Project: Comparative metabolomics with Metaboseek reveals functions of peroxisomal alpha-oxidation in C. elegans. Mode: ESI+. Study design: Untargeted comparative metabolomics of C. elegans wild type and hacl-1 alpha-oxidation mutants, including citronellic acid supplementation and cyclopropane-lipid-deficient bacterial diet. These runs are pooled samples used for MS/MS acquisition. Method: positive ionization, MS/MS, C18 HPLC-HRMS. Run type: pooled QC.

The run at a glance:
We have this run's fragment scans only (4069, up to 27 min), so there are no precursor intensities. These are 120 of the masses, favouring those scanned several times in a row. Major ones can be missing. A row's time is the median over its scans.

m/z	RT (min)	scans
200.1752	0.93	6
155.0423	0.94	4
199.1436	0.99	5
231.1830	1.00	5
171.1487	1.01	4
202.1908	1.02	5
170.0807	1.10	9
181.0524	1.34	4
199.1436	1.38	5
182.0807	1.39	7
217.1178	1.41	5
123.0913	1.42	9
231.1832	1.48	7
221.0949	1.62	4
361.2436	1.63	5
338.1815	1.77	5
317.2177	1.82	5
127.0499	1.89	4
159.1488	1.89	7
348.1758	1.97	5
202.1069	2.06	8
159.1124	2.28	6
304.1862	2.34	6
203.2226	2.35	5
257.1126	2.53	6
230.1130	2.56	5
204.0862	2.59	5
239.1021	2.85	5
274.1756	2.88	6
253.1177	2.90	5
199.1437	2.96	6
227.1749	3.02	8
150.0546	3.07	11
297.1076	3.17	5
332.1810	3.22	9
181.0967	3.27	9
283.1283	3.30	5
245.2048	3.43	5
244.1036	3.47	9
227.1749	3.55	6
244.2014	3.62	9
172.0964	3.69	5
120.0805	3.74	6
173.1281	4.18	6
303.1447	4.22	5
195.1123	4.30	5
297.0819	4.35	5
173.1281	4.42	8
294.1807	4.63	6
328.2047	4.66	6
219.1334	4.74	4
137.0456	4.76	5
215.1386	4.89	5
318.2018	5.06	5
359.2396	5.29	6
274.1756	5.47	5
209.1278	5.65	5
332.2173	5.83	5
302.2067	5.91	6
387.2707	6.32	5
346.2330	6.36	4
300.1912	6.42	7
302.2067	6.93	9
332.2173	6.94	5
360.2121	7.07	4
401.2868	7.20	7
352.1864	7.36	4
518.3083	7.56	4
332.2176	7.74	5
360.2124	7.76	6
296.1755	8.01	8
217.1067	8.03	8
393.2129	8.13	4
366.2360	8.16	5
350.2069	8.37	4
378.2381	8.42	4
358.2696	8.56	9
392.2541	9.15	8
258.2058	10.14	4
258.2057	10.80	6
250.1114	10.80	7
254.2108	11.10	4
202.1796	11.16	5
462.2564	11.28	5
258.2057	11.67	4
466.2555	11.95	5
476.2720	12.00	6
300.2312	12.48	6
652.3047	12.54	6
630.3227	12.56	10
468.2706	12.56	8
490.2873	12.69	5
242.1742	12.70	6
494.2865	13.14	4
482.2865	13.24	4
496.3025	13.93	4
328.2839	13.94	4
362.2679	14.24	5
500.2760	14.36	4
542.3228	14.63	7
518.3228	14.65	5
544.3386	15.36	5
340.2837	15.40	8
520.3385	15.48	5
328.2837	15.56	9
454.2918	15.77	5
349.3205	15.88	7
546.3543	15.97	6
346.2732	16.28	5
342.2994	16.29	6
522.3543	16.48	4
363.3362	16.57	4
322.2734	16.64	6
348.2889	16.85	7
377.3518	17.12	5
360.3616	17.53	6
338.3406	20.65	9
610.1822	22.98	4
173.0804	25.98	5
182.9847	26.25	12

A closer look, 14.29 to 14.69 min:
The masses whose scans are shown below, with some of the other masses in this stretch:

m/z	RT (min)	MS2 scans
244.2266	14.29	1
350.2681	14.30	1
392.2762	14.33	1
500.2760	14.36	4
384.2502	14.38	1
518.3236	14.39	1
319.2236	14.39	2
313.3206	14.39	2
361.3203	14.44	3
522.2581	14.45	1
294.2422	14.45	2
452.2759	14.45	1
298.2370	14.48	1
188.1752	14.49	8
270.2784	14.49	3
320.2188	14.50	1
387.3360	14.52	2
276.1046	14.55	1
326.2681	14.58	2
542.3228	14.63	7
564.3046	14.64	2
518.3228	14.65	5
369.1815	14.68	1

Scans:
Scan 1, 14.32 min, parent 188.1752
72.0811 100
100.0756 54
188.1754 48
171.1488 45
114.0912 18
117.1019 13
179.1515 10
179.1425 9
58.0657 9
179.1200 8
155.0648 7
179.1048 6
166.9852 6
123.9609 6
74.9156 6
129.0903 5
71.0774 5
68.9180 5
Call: Likely N8-Acetylspermidine, CC(=O)NCCCCNCCCN or a close isomer (C9H21N3O, [M+H]+). Likely class: Carboximidic acids and derivatives.
Fragment ions: 188.1754 = precursor; 171.1488 = C9H19N2O+ loss of NH3; 117.1019 = C5H13N2O+ loss of C4H9N; 114.0912 = C6H12NO+ loss of C3H10N2; 100.0756 = C5H10NO+ loss of C4H12N2; 72.0811 = C4H10N+; 58.0657 = C3H8N+

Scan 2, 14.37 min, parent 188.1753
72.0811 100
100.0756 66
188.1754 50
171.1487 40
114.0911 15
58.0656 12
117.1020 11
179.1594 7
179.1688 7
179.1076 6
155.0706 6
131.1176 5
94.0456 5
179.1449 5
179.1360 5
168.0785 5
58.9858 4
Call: [M+H]+, C9H21N3O, CC(=O)NCCCNCCCCN, N1-Acetylspermidine [level 2] No standard was run, so an isomer is possible.
Fragment ions: 188.1754 = precursor; 171.1487 = C9H19N2O+ loss of NH3; 131.1176 = C6H15N2O+ (piece *CNCCCNC(C)=O); 117.1020 = C5H13N2O+ (piece *NCCCNC(C)=O); 114.0911 = C6H12NO+ loss of C3H10N2; 100.0756 = C5H10NO+ (piece *CCCNC(C)=O); 72.0811 = C4H10N+ (piece *CCCCN); 58.0656 = C3H8N+

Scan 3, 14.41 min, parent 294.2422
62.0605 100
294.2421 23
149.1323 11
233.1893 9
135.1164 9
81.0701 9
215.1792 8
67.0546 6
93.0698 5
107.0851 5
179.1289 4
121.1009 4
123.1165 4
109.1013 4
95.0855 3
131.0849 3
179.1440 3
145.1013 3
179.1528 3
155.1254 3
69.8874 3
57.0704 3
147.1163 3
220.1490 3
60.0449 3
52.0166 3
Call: Fragments are those of a N-acylethanolamine. Mass fits NAE 16:3, C18H31NO2, as [M+H]+. The chain is known only by its carbons and double bonds.
Fragment ions: 294.2421 = precursor; 233.1893 = C16H25O+ loss of C2H7NO; 215.1792 = C16H23+; 149.1323 = C11H17+; 135.1164 = C10H15+; 121.1009 = C9H13+; 107.0851 = C8H11+; 93.0698 = C7H9+; 81.0701 = C6H9+; 67.0546 = C5H7+; 62.0605 = C2H8NO+

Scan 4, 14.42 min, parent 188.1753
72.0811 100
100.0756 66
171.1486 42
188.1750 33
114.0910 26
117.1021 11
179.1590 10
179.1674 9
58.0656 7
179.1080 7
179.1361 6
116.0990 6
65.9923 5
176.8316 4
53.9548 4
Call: Likely N8-Acetylspermidine, CC(=O)NCCCCNCCCN or a close isomer (C9H21N3O, [M+H]+).
Fragment ions: 188.1750 = precursor; 171.1486 = C9H19N2O+ loss of NH3; 117.1021 = C5H13N2O+ loss of C4H9N; 114.0910 = C6H12NO+ loss of C3H10N2; 100.0756 = C5H10NO+ loss of C4H12N2; 72.0811 = C4H10N+; 58.0656 = C3H8N+

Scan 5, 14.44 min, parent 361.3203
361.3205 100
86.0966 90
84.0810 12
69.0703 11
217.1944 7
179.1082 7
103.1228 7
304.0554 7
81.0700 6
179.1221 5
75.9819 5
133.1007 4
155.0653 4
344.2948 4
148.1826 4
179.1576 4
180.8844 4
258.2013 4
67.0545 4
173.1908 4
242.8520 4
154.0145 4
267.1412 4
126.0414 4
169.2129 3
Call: Best ion formula, uncertain: C23H41N2O+.
Fragment ions: 361.3205 = precursor; 344.2948 = C23H38NO+ loss of NH3; 217.1944 = C16H25+; 133.1007 = C10H13+; 103.1228 = C5H15N2+; 86.0966 = C5H12N+; 84.0810 = C5H10N+; 81.0700 = C6H9+; 69.0703 = C5H9+; 67.0545 = C5H7+

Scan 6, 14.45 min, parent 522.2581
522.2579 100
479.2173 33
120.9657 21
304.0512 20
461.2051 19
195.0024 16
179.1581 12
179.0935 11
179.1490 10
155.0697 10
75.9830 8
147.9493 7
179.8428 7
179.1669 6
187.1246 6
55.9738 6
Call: Probably LPE 20:5, C25H42NO7P, as [M+Na]+. Another ion of the same compound would help confirm this.
Fragment ions: 522.2579 = precursor; 479.2173 = C23H37NaO7P+ loss of C2H5N; 461.2051 = C23H35NaO6P+ loss of C2H7NO; 195.0024 = C3H9NaO6P+; 179.0935 = C10H13NO2+•; 155.0697 = C8H11O3+

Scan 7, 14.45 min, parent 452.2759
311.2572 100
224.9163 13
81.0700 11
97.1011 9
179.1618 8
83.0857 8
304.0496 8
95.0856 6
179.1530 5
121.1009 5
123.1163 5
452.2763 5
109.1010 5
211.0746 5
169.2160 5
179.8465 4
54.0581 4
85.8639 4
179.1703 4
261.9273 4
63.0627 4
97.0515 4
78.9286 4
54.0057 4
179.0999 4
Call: Fragments are those of a lysophosphatidylethanolamine. Mass fits LPE 16:1, C21H42NO7P, as [M+H]+.
Fragment ions: 452.2763 = precursor; 311.2572 = C19H35O3+; 211.0746 = C14H11O2+; 123.1163 = C9H15+; 121.1009 = C9H13+; 109.1010 = C8H13+; 97.1011 = C7H13+; 95.0856 = C7H11+; 83.0857 = C6H11+; 81.0700 = C6H9+

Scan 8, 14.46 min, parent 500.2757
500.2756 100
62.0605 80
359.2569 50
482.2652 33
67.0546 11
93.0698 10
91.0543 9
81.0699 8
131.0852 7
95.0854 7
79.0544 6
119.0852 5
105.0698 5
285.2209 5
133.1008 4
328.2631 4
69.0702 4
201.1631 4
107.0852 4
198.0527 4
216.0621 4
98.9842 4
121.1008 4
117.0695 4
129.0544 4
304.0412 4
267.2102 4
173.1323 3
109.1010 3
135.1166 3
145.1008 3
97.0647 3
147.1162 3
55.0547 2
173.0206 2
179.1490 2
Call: Comes out with scan 6, and the two masses fit one molecule, C25H42NO7P, as [M+Na]+ there and [M+H]+ here. [M+H]+ of LPE 20:5, C25H42NO7P (rule-based lipid annotation). Double-bond position and branching are not determined.
Fragment ions: 500.2756 = precursor; 482.2652 = C25H41NO6P+ loss of H2O; 359.2569 = C23H35O3+; 328.2631 = C22H34NO+; 285.2209 = C20H29O+; 267.2102 = C20H27+; 216.0621 = C5H15NO6P+; 201.1631 = C15H21+; 198.0527 = C5H13NO5P+; 173.1323 = C13H17+; 133.1008 = C10H13+; 131.0852 = C10H11+; 129.0544 = C6H9O3+; 121.1008 = C9H13+; 119.0852 = C9H11+; 117.0695 = C9H9+; 107.0852 = C8H11+; 105.0698 = C8H9+; 98.9842 = H4O4P+; 95.0854 = C7H11+; 93.0698 = C7H9+; 91.0543 = C7H7+; 81.0699 = C6H9+; 79.0544 = C6H7+; 69.0702 = C5H9+; 67.0546 = C5H7+; 62.0605 = C2H8NO+

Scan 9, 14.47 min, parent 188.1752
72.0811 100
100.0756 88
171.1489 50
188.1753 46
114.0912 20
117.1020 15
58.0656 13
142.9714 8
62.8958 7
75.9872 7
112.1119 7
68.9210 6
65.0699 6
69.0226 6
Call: Likely N8-Acetylspermidine, CC(=O)NCCCCNCCCN or a close isomer (C9H21N3O, [M+H]+).
Fragment ions: 188.1753 = precursor; 171.1489 = C9H19N2O+ loss of NH3; 117.1020 = C5H13N2O+ loss of C4H9N; 114.0912 = C6H12NO+ loss of C3H10N2; 112.1119 = C7H14N+ loss of C2H8N2O; 100.0756 = C5H10NO+ loss of C4H12N2; 72.0811 = C4H10N+; 58.0656 = C3H8N+

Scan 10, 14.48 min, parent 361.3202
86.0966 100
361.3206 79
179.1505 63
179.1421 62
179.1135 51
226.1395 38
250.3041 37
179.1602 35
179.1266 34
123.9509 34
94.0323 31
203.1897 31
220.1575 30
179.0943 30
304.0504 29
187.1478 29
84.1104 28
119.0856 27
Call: Best ion formula, uncertain: C23H41N2O+. A better scan would help confirm this.

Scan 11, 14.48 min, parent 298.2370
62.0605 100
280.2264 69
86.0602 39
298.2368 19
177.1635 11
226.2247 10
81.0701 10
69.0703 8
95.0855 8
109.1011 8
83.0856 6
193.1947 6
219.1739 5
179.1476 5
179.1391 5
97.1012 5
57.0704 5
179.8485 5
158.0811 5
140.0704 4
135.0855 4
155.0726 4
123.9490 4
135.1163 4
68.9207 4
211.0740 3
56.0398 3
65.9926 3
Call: Ion formula C17H32NO3+; adduct and structure open.
Fragment ions: 298.2368 = precursor; 280.2264 = C17H30NO2+ loss of H2O; 219.1739 = C15H23O+; 193.1947 = C14H25+; 177.1635 = C13H21+; 158.0811 = C7H12NO3+; 140.0704 = C7H10NO2+; 109.1011 = C8H13+; 97.1012 = C7H13+; 95.0855 = C7H11+; 86.0602 = C4H8NO+; 83.0856 = C6H11+; 81.0701 = C6H9+; 69.0703 = C5H9+; 62.0605 = C2H8NO+; 57.0704 = C4H9+

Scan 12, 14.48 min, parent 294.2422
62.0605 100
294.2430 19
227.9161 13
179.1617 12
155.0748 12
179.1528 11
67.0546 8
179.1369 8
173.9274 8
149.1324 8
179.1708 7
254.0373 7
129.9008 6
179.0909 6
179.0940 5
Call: N-acylethanolamine; NAE 16:3; C18H31NO2; [M+H]+.
Fragment ions: 294.2430 = precursor; 149.1324 = C11H17+; 67.0546 = C5H7+; 62.0605 = C2H8NO+

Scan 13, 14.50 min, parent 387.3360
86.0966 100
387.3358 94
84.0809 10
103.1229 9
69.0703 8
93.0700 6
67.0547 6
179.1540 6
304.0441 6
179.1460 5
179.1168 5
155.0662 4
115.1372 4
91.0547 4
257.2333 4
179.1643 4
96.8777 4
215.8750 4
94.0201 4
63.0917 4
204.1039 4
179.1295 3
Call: C25H43N2O+; most likely C25H42N2O as [M+H]+. No structure assigned.
Fragment ions: 387.3358 = precursor; 179.1540 = C11H19N2+; 179.1168 = C10H15N2O+; 103.1229 = C5H15N2+; 93.0700 = C7H9+; 91.0547 = C7H7+; 86.0966 = C5H12N+; 84.0809 = C5H10N+; 69.0703 = C5H9+; 67.0547 = C5H7+

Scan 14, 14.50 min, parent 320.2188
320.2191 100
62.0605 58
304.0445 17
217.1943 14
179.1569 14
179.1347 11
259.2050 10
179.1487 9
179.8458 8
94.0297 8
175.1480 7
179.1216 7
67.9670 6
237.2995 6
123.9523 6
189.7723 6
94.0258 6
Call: Ion formula C17H31NNaO3+; adduct and structure open. Another ion of the same compound would help confirm this.

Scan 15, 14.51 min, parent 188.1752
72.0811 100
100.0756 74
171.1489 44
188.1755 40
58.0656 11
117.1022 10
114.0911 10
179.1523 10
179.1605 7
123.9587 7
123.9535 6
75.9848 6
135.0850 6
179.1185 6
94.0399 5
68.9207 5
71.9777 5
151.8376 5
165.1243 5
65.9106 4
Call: Tentatively N1-Acetylspermidine, CC(=O)NCCCNCCCCN (C9H21N3O, [M+H]+). Likely class: Carboximidic acids and derivatives.
Fragment ions: 188.1755 = precursor; 171.1489 = C9H19N2O+ loss of NH3; 117.1022 = C5H13N2O+ loss of C4H9N; 114.0911 = C6H12NO+ loss of C3H10N2; 100.0756 = C5H10NO+ loss of C4H12N2; 72.0811 = C4H10N+; 58.0656 = C3H8N+
Ranked candidates for C9H21N3O [M+H]+: 51% N1-Acetylspermidine, CC(=O)NCCCNCCCCN; 49% none of these

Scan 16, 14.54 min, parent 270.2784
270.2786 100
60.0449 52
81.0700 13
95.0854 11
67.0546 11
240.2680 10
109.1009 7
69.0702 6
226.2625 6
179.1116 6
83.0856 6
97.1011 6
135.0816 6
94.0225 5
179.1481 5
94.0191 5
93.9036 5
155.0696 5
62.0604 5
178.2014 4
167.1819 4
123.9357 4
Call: C17H36NO+; most likely C17H35NO as [M+H]+. No structure assigned.
Fragment ions: 270.2786 = precursor; 240.2680 = C16H34N+ loss of CH2O; 109.1009 = C8H13+; 97.1011 = C7H13+; 95.0854 = C7H11+; 83.0856 = C6H11+; 81.0700 = C6H9+; 69.0702 = C5H9+; 67.0546 = C5H7+; 62.0604 = C2H8NO+; 60.0449 = C2H6NO+
Ranked candidates for C17H35NO [M+H]+: 34% 1-deoxymethyl-3-dehydrosphinganine, CCCCCCCCCCCCCCCC(=O)CN; 66% none of these

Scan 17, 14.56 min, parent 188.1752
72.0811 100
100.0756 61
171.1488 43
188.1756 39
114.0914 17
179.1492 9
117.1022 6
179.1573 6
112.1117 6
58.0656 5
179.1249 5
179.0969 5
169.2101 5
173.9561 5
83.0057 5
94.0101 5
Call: Putatively N1-Acetylspermidine (C9H21N3O, [M+H]+): CC(=O)NCCCNCCCCN. Belongs to Organic acids and derivatives > Carboximidic acids and derivatives.
Fragment ions: 188.1756 = precursor; 171.1488 = C9H19N2O+ loss of NH3; 117.1022 = C5H13N2O+ (piece *NCCCNC(C)=O); 114.0914 = C6H12NO+ loss of C3H10N2; 112.1117 = C7H14N+ loss of C2H8N2O; 100.0756 = C5H10NO+ (piece *CCCNC(C)=O); 72.0811 = C4H10N+ (piece *CCCCN); 58.0656 = C3H8N+

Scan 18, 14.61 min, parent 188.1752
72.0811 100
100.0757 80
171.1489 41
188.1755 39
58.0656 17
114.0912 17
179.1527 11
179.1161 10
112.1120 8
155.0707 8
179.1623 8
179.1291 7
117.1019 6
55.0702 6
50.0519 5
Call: C9H21N3O, seen as [M+H]+. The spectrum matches N1-Acetylspermidine, C(C)(=O)NCCCNCCCCN (MSI level 2).
Fragment ions: 188.1755 = precursor; 171.1489 = C9H19N2O+ loss of NH3; 117.1019 = C5H13N2O+ (piece *NCCCNC(C)=O); 114.0912 = C6H12NO+ loss of C3H10N2; 112.1120 = C7H14N+ loss of C2H8N2O; 100.0757 = C5H10NO+ (piece *CCCNC(C)=O); 72.0811 = C4H10N+ (piece *CCCCN); 58.0656 = C3H8N+

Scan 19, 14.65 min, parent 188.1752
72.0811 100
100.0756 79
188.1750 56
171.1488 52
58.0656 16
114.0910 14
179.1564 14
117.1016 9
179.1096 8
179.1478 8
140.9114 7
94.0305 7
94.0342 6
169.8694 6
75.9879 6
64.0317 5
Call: Tentatively N1-Acetylspermidine, CC(=O)NCCCNCCCCN (C9H21N3O, [M+H]+).
Fragment ions: 188.1750 = precursor; 171.1488 = C9H19N2O+ loss of NH3; 117.1016 = C5H13N2O+ loss of C4H9N; 114.0910 = C6H12NO+ loss of C3H10N2; 100.0756 = C5H10NO+ loss of C4H12N2; 72.0811 = C4H10N+; 58.0656 = C3H8N+
Ranked candidates for C9H21N3O [M+H]+: 51% N1-Acetylspermidine, CC(=O)NCCCNCCCCN; 49% none of these

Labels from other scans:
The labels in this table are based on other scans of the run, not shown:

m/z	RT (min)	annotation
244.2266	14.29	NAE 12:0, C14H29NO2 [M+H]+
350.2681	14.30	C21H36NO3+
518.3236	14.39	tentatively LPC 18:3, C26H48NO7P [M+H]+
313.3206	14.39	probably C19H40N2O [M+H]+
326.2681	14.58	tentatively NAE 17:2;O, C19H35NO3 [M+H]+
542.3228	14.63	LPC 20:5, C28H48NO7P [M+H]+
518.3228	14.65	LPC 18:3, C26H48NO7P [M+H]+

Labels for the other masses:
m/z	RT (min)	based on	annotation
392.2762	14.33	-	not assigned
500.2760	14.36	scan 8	LPE 20:5, C25H42NO7P [M+H]+
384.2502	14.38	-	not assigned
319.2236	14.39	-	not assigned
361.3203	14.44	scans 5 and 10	tentatively C23H41N2O+
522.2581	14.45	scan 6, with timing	probably [M+Na]+ of the molecule that gives 500.2760 (LPE 20:5)
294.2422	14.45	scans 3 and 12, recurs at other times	NAE 16:3, C18H31NO2 [M+H]+ (perhaps background, or a peak's tail)
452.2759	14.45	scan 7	LPE 16:1, C21H42NO7P [M+H]+
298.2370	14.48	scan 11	C17H32NO3+
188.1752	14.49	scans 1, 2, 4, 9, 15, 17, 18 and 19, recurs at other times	likely N8-Acetylspermidine or an isomer, C9H21N3O [M+H]+ (perhaps background, or a peak's tail)
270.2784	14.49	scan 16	probably C17H35NO [M+H]+
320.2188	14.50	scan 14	probably C17H31NNaO3+
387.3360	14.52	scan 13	probably C25H42N2O [M+H]+
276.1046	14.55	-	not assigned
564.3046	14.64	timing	probably [M+Na]+ of the molecule that gives 542.3228 (LPC 20:5)
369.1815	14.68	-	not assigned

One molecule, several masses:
- At 14.36 min, 2 masses probably come from one molecule, LPE 20:5 (C25H42NO7P): 500.2760 [M+H]+ and 522.2581 [M+Na]+.
- At 14.63 min, 2 masses probably come from one molecule, LPC 20:5 (C28H48NO7P): 542.3228 [M+H]+ and 564.3046 [M+Na]+.